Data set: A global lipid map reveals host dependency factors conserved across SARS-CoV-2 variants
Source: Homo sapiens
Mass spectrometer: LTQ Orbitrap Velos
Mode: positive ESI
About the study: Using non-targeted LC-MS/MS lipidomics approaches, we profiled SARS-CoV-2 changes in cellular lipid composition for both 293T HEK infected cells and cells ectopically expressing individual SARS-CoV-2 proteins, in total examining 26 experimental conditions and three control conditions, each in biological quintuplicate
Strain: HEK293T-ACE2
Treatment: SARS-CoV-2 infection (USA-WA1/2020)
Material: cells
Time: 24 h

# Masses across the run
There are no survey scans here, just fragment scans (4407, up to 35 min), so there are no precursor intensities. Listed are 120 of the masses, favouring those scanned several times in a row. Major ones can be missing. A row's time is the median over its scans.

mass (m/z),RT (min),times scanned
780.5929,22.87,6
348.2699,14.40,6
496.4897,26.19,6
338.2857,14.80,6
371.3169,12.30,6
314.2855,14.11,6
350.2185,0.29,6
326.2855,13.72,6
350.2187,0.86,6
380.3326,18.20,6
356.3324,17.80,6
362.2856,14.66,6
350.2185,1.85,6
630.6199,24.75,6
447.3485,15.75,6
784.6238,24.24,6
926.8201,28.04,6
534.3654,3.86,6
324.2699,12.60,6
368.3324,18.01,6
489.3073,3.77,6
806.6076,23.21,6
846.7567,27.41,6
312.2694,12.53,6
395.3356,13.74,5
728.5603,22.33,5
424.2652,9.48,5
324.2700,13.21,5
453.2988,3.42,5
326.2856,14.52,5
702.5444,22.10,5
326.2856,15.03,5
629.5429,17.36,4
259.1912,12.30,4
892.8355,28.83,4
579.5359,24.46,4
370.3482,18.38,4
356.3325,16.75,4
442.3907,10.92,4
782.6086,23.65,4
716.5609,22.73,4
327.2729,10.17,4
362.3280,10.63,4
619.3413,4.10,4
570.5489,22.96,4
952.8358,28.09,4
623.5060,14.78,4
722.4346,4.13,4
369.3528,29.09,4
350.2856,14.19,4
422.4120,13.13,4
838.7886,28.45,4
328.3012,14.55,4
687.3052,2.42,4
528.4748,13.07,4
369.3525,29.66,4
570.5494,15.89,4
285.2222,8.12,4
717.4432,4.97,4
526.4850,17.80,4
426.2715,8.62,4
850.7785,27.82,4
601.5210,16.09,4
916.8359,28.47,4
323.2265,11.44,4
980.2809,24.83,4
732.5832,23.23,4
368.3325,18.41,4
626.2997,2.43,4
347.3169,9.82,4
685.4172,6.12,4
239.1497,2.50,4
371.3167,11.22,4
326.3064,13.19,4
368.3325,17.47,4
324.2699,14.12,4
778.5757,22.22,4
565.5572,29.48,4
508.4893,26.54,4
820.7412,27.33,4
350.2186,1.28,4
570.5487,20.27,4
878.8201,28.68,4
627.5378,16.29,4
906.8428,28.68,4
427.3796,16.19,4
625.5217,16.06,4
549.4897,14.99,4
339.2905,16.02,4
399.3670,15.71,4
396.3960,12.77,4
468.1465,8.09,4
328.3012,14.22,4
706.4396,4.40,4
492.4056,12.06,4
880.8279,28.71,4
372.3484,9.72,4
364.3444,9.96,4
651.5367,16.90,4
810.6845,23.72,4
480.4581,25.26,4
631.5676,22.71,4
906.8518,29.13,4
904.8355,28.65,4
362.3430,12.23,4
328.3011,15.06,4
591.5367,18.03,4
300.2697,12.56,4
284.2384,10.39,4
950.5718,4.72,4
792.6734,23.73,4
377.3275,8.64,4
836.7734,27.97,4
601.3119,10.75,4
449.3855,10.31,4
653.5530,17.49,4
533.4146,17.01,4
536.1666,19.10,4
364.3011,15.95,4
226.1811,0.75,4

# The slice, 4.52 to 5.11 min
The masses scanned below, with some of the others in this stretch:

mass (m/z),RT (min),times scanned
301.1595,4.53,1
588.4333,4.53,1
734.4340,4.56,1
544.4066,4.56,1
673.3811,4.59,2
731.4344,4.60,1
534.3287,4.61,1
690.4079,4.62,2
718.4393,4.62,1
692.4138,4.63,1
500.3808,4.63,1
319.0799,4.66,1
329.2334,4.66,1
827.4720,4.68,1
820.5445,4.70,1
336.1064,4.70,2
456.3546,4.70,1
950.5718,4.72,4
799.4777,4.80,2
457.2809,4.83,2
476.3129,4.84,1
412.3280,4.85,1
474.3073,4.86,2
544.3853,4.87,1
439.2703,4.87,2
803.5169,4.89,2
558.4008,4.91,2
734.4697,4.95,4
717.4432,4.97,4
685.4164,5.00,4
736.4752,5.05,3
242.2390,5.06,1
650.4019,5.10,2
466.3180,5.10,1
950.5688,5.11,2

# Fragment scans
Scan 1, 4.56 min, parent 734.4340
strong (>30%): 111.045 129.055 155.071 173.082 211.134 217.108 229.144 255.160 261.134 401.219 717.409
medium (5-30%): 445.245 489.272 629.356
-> Mass differences fit NH3 to 717.409. Ranked ion formulas (unconfirmed): C36H64NO14+ 0.90. The first would be C36H60O14 as [M+NH4]+. If C36H64NO14+: peaks explained: 717.409 C36H61O14+, 629.356 C32H53O12+, 489.272 C24H41O10+, 445.245 C22H37O9+, 401.219 C20H33O8+, 261.134 C12H21O6+, 255.160 C14H23O4+, 229.144 C12H21O4+, 217.108 C10H17O5+, 211.134 C12H19O3+, 173.082 C8H13O4+, 155.071 C8H11O3+, 129.055 C6H9O3+, 111.045 C6H7O2+. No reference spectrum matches.

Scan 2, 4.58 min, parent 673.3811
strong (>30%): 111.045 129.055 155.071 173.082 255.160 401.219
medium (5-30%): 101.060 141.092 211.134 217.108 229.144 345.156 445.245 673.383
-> Ion formula probably C34H57O13+. This ion alone may not settle the call. Confidence 0.79.
Peak assignments: 673.383 = C34H57O13+ (precursor); 445.245 = C22H37O9+; 401.219 = C20H33O8+; 345.156 = C16H25O8+; 255.160 = C14H23O4+; 229.144 = C12H21O4+; 217.108 = C10H17O5+; 211.134 = C12H19O3+; 173.082 = C8H13O4+; 155.071 = C8H11O3+; 141.092 = C8H13O2+; 129.055 = C6H9O3+; 111.045 = C6H7O2+; 101.060 = C5H9O2+

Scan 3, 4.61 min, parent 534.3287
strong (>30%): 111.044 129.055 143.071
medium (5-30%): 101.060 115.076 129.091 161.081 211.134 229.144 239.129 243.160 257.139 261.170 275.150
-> Ion C26H48NO10+, likely [M+NH4]+ of C26H44O10; structure open. Confidence 0.94.
Peak assignments: 275.150 = C13H23O6+; 261.170 = C13H25O5+; 257.139 = C13H21O5+; 243.160 = C13H23O4+; 239.129 = C13H19O4+; 229.144 = C12H21O4+; 211.134 = C12H19O3+; 161.081 = C7H13O4+; 143.071 = C7H11O3+; 129.091 = C7H13O2+; 129.055 = C6H9O3+; 115.076 = C6H11O2+; 111.044 = C6H7O2+; 101.060 = C5H9O2+
Ranked candidates for C26H44O10 [M+NH4]+: COC(=O)CCCCCOC(=O)CCCCCOC(=O)CCCCCOC(=O)CCCCC(=O)OC (in silico), p=10%; other, p=90%

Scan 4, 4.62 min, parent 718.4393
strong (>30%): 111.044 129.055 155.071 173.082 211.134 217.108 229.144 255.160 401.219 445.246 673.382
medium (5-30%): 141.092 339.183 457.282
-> Ion formula probably C36H64NO13+. Confidence 0.79.
Peak assignments: 673.382 = C34H57O13+ (loss of C2H7N); 457.282 = C24H41O8+; 445.246 = C22H37O9+; 401.219 = C20H33O8+; 339.183 = C18H27O6+; 255.160 = C14H23O4+; 229.144 = C12H21O4+; 217.108 = C10H17O5+; 211.134 = C12H19O3+; 173.082 = C8H13O4+; 155.071 = C8H11O3+; 141.092 = C8H13O2+; 129.055 = C6H9O3+; 111.044 = C6H7O2+

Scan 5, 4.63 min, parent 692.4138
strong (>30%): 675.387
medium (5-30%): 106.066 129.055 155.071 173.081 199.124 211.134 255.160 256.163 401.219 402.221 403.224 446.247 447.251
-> Mass differences fit NH3 to 675.387. Ranked ion formulas (unconfirmed): C34H59N3NaO10+ 0.77. The first would be C34H59N3O10 as [M+Na]+. If C34H59N3NaO10+: assigned ions: 675.387 C34H56N2NaO10+, 447.251 C24H35N2O6+, 446.247 C18H37N3NaO8+, 403.224 C22H31N2O5+, 402.221 C16H33N3NaO7+, 401.219 C20H33O8+, 256.163 C10H23N3NaO3+, 255.160 C14H23O4+, 211.134 C12H19O3+, 199.124 C13H15N2+, 173.081 C8H13O4+, 155.071 C8H11O3+, 129.055 C6H9O3+, 106.066 C7H8N+. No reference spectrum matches.

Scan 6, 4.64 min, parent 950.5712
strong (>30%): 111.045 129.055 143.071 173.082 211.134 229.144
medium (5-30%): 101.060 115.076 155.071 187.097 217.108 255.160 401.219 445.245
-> Ion C47H84NO18+, likely [M+NH4]+ of C47H80O18; structure open. Confidence 0.94.
Peak assignments: 445.245 = C22H37O9+; 401.219 = C20H33O8+; 255.160 = C14H23O4+; 229.144 = C12H21O4+; 217.108 = C10H17O5+; 211.134 = C12H19O3+; 187.097 = C9H15O4+; 173.082 = C8H13O4+; 155.071 = C8H11O3+; 143.071 = C7H11O3+; 129.055 = C6H9O3+; 115.076 = C6H11O2+; 111.045 = C6H7O2+; 101.060 = C5H9O2+

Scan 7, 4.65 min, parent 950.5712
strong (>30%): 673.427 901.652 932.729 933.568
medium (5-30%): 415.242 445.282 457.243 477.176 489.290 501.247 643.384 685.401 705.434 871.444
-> Ion formula C47H84NO18+; adduct and structure open. A better scan would help confirm this. Confidence 0.92.
Peak assignments: 933.568 = C47H83NO17+•; 705.434 = C35H63NO13+•; 685.401 = C32H61O15+; 501.247 = C38H31N+•; 489.290 = C31H39NO4+•; 477.176 = C24H29O10+; 457.243 = C33H31NO+•; 445.282 = C23H41O8+; 415.242 = C32H31+

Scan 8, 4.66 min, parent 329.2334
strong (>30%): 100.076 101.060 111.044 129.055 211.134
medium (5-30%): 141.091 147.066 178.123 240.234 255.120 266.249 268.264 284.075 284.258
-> Ion formula C18H33O5+; adduct and structure open. Confidence 0.98.
Peak assignments: 211.134 = C12H19O3+ (loss of C6H14O2); 147.066 = C6H11O4+ (loss of C12H22O); 141.091 = C8H13O2+ (loss of C10H20O3); 129.055 = C6H9O3+; 111.044 = C6H7O2+; 101.060 = C5H9O2+

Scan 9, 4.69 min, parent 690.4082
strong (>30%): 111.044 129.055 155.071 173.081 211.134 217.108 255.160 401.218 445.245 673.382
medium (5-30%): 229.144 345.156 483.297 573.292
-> Ion C34H60NO13+, likely [M+NH4]+ of C34H56O13; structure open. Confidence 0.81.
Peak assignments: 673.382 = C34H57O13+ (loss of NH3); 573.292 = C28H45O12+ (loss of C6H15NO); 483.297 = C26H43O8+; 445.245 = C22H37O9+; 401.218 = C20H33O8+; 345.156 = C16H25O8+; 255.160 = C14H23O4+; 229.144 = C12H21O4+; 217.108 = C10H17O5+; 211.134 = C12H19O3+; 173.081 = C8H13O4+; 155.071 = C8H11O3+; 129.055 = C6H9O3+; 111.044 = C6H7O2+

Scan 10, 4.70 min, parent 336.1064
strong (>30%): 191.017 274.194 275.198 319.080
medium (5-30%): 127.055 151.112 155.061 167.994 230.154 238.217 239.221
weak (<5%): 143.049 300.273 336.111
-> Ion formula probably C20H18NO2S+. A better scan would help confirm this. Much of the strong signal is not assigned to this ion.

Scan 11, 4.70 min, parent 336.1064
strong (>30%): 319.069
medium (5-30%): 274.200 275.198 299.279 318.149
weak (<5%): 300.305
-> Ion formula probably C20H18NO2S+. A better scan would help confirm this.

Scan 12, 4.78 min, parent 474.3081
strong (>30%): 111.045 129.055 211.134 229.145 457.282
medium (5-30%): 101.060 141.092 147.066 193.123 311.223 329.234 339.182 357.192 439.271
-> Ion formula C24H44NO8+; adduct and structure open. Confidence 0.97.
Peak assignments: 457.282 = C24H41O8+ (loss of NH3); 439.271 = C24H39O7+ (loss of H2O + NH3); 357.192 = C18H29O7+ (loss of C6H15NO); 329.234 = C18H33O5+ (loss of C6H11NO3); 311.223 = C18H31O4+ (loss of C6H13NO4); 229.145 = C12H21O4+; 211.134 = C12H19O3+; 193.123 = C12H17O2+; 147.066 = C6H11O4+; 141.092 = C8H13O2+; 129.055 = C6H9O3+; 111.045 = C6H7O2+; 101.060 = C5H9O2+

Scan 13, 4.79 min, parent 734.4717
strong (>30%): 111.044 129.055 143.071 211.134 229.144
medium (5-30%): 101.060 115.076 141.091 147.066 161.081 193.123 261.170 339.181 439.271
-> Ion C37H68NO13+, likely [M+NH4]+ of C37H64O13; structure open. Confidence 0.94.
Peak assignments: 439.271 = C24H39O7+; 339.181 = C18H27O6+; 261.170 = C13H25O5+; 229.144 = C12H21O4+; 211.134 = C12H19O3+; 193.123 = C12H17O2+; 161.081 = C7H13O4+; 147.066 = C6H11O4+; 143.071 = C7H11O3+; 141.091 = C8H13O2+; 129.055 = C6H9O3+; 115.076 = C6H11O2+; 111.044 = C6H7O2+; 101.060 = C5H9O2+

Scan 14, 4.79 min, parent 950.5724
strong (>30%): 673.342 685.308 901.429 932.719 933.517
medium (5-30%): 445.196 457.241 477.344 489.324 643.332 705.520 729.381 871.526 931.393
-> Ion formula C47H84NO18+; adduct and structure open. A better scan would help confirm this. Much of the strong signal is not assigned to this ion.

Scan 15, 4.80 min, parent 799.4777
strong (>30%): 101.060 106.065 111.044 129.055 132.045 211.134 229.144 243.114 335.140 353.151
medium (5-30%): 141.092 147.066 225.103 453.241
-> Small ions: 147.066 C6H11O4+, 141.092 C8H13O2+, 129.055 C6H9O3+, 111.044 C6H7O2+, 106.065 C7H8N+, 101.060 C5H9O2+. No confident formula. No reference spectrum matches.

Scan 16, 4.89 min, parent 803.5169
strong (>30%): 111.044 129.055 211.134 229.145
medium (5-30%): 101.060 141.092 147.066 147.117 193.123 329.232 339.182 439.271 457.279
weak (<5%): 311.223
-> Small ions: 147.066 C6H11O4+, 141.092 C8H13O2+, 129.055 C6H9O3+, 111.044 C6H7O2+, 101.060 C5H9O2+. No confident formula. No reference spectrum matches.

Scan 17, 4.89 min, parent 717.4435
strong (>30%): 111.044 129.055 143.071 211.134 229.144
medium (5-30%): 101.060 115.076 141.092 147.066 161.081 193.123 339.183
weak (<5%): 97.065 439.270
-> Comes out with scan 13, and the two masses fit one molecule, C37H64O13, as [M+NH4]+ there and [M+H]+ here. That would make the ion C37H65O13+.
Peak assignments: 339.183 = C18H27O6+; 229.144 = C12H21O4+; 211.134 = C12H19O3+; 193.123 = C12H17O2+; 161.081 = C7H13O4+; 147.066 = C6H11O4+; 143.071 = C7H11O3+; 141.092 = C8H13O2+; 129.055 = C6H9O3+; 115.076 = C6H11O2+; 111.044 = C6H7O2+; 101.060 = C5H9O2+

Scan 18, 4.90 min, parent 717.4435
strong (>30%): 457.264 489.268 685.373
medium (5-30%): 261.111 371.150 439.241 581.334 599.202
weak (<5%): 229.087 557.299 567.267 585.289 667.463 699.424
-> Elutes with scan 13, and together they fit one molecule, C37H64O13, as [M+NH4]+ there and [M+H]+ here. That would make the ion C37H65O13+.

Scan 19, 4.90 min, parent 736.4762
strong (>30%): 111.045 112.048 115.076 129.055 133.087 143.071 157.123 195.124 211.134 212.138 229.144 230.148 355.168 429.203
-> Ion formula probably C37H68NO13+. The selected precursor is its M+2 isotope peak. Confidence 0.70.

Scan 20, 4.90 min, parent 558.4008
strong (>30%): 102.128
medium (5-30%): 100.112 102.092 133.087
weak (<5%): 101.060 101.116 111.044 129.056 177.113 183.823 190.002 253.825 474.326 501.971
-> Small ions: 133.087 C6H13O3+, 102.128 C6H16N+, 102.092 C5H12NO+, 100.112 C6H14N+. Ranked ion formulas (unconfirmed): C30H56NO8+ 0.40. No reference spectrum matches.

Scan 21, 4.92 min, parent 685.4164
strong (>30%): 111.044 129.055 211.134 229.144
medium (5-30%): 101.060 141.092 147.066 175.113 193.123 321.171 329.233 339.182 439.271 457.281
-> Ion formula probably C36H61O12+. Confidence 0.77.
Peak assignments: 457.281 = C24H41O8+; 439.271 = C24H39O7+; 339.182 = C18H27O6+; 329.233 = C18H33O5+; 321.171 = C18H25O5+; 229.144 = C12H21O4+; 211.134 = C12H19O3+; 193.123 = C12H17O2+; 175.113 = C12H15O+; 147.066 = C6H11O4+; 141.092 = C8H13O2+; 129.055 = C6H9O3+; 111.044 = C6H7O2+; 101.060 = C5H9O2+
Ranked candidates for C36H60O12 [M+H]+: O=C1CCCCC(=O)OCCCCCCOC(=O)CCCCC(=O)OCCCCCCOC(=O)CCCCC(=O)OCCCCCCO1 (in silico), p=13%; other, p=87%

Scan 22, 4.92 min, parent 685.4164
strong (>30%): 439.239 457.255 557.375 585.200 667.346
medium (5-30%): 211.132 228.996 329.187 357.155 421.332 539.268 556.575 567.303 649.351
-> Ion formula probably C36H61O12+. A better scan would help confirm this. Much of the strong signal is not assigned to this ion.

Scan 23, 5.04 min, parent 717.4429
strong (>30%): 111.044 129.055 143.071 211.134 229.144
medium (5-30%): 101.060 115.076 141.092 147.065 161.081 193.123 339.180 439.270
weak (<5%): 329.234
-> This mass peaks at the same time as that of scan 13, and the two masses fit one molecule, C37H64O13, as [M+NH4]+ there and [M+H]+ here. The ion is then C37H65O13+.
Peak assignments: 439.270 = C24H39O7+; 339.180 = C18H27O6+; 329.234 = C18H33O5+; 229.144 = C12H21O4+; 211.134 = C12H19O3+; 193.123 = C12H17O2+; 161.081 = C7H13O4+; 147.065 = C6H11O4+; 143.071 = C7H11O3+; 141.092 = C8H13O2+; 129.055 = C6H9O3+; 115.076 = C6H11O2+; 111.044 = C6H7O2+; 101.060 = C5H9O2+

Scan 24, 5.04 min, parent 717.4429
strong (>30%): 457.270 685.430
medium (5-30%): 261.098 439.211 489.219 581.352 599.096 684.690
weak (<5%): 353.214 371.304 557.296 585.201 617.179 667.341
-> This mass peaks at the same time as that of scan 13, and together they fit one molecule, C37H64O13, as [M+NH4]+ there and [M+H]+ here. The ion is then C37H65O13+.

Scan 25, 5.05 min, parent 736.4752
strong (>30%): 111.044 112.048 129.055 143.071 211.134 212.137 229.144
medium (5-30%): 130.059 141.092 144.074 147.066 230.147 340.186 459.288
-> Small ions: 147.066 C6H11O4+, 143.071 C7H11O3+, 141.092 C8H13O2+, 129.055 C6H9O3+, 111.044 C6H7O2+. No confident formula. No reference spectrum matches.

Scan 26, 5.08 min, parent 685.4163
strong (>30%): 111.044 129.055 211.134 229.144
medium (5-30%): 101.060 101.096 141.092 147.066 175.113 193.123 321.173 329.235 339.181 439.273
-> Ion formula probably C36H61O12+. Confidence 0.77.
Peak assignments: 339.181 = C18H27O6+; 229.144 = C12H21O4+; 211.134 = C12H19O3+; 193.123 = C12H17O2+; 175.113 = C12H15O+; 147.066 = C6H11O4+; 141.092 = C8H13O2+; 129.055 = C6H9O3+; 111.044 = C6H7O2+; 101.096 = C6H13O+; 101.060 = C5H9O2+
Ranked candidates for C36H60O12 [M+H]+: O=C1CCCCC(=O)OCCCCCCOC(=O)CCCCC(=O)OCCCCCCOC(=O)CCCCC(=O)OCCCCCCO1 (in silico), p=13%; other, p=87%

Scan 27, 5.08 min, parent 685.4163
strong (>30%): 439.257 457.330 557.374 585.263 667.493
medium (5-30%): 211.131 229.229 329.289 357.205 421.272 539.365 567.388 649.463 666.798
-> Ion formula probably C36H61O12+. A better scan would help confirm this. Much of the strong signal is not assigned to this ion.

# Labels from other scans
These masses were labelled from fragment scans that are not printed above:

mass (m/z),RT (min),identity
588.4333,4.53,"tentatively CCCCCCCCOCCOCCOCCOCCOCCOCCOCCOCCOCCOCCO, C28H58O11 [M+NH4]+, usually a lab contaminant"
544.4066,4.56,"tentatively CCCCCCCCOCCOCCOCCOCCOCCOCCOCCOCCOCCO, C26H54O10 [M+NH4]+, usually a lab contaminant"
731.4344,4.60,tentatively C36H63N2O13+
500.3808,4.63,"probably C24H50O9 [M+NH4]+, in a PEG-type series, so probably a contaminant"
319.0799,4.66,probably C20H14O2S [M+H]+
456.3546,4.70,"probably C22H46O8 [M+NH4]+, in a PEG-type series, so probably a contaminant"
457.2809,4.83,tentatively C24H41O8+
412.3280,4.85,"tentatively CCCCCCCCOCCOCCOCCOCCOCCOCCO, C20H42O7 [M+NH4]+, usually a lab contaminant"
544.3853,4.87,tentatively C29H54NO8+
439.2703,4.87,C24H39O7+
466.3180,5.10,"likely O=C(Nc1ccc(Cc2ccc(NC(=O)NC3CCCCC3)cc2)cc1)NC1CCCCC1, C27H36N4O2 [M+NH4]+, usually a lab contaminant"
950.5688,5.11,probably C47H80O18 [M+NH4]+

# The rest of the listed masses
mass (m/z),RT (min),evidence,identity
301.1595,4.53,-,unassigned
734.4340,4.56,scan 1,unassigned
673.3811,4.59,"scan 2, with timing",probably [M+H]+ of the molecule that gives 690.4079 (C34H56O13)
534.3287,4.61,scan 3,probably C26H44O10 [M+NH4]+
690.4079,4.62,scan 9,probably C34H56O13 [M+NH4]+
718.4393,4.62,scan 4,tentatively C36H64NO13+
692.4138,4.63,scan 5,unassigned
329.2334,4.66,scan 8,C18H33O5+
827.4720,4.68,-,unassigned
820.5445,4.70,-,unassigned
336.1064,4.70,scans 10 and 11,tentatively C20H18NO2S+ (the spectrum may be mixed)
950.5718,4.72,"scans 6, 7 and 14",probably C47H80O18 [M+NH4]+
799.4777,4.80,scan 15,unassigned
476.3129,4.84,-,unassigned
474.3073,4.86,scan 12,C24H44NO8+
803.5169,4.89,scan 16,unassigned
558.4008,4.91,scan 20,unassigned
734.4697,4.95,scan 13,probably C37H64O13 [M+NH4]+
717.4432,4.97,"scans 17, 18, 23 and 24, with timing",probably [M+H]+ of the molecule that gives 734.4697 (C37H64O13)
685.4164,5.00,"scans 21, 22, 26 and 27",tentatively C36H61O12+
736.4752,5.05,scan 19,perhaps an isotope peak of C37H68NO13+
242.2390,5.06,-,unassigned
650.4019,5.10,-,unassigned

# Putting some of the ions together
- At 4.62 min, 2 masses probably come from one molecule, C34H56O13: 690.4079 [M+NH4]+ and 673.3811 [M+H]+.
- At 4.95 min, 2 masses probably come from one molecule, C37H64O13: 734.4697 [M+NH4]+ and 717.4432 [M+H]+.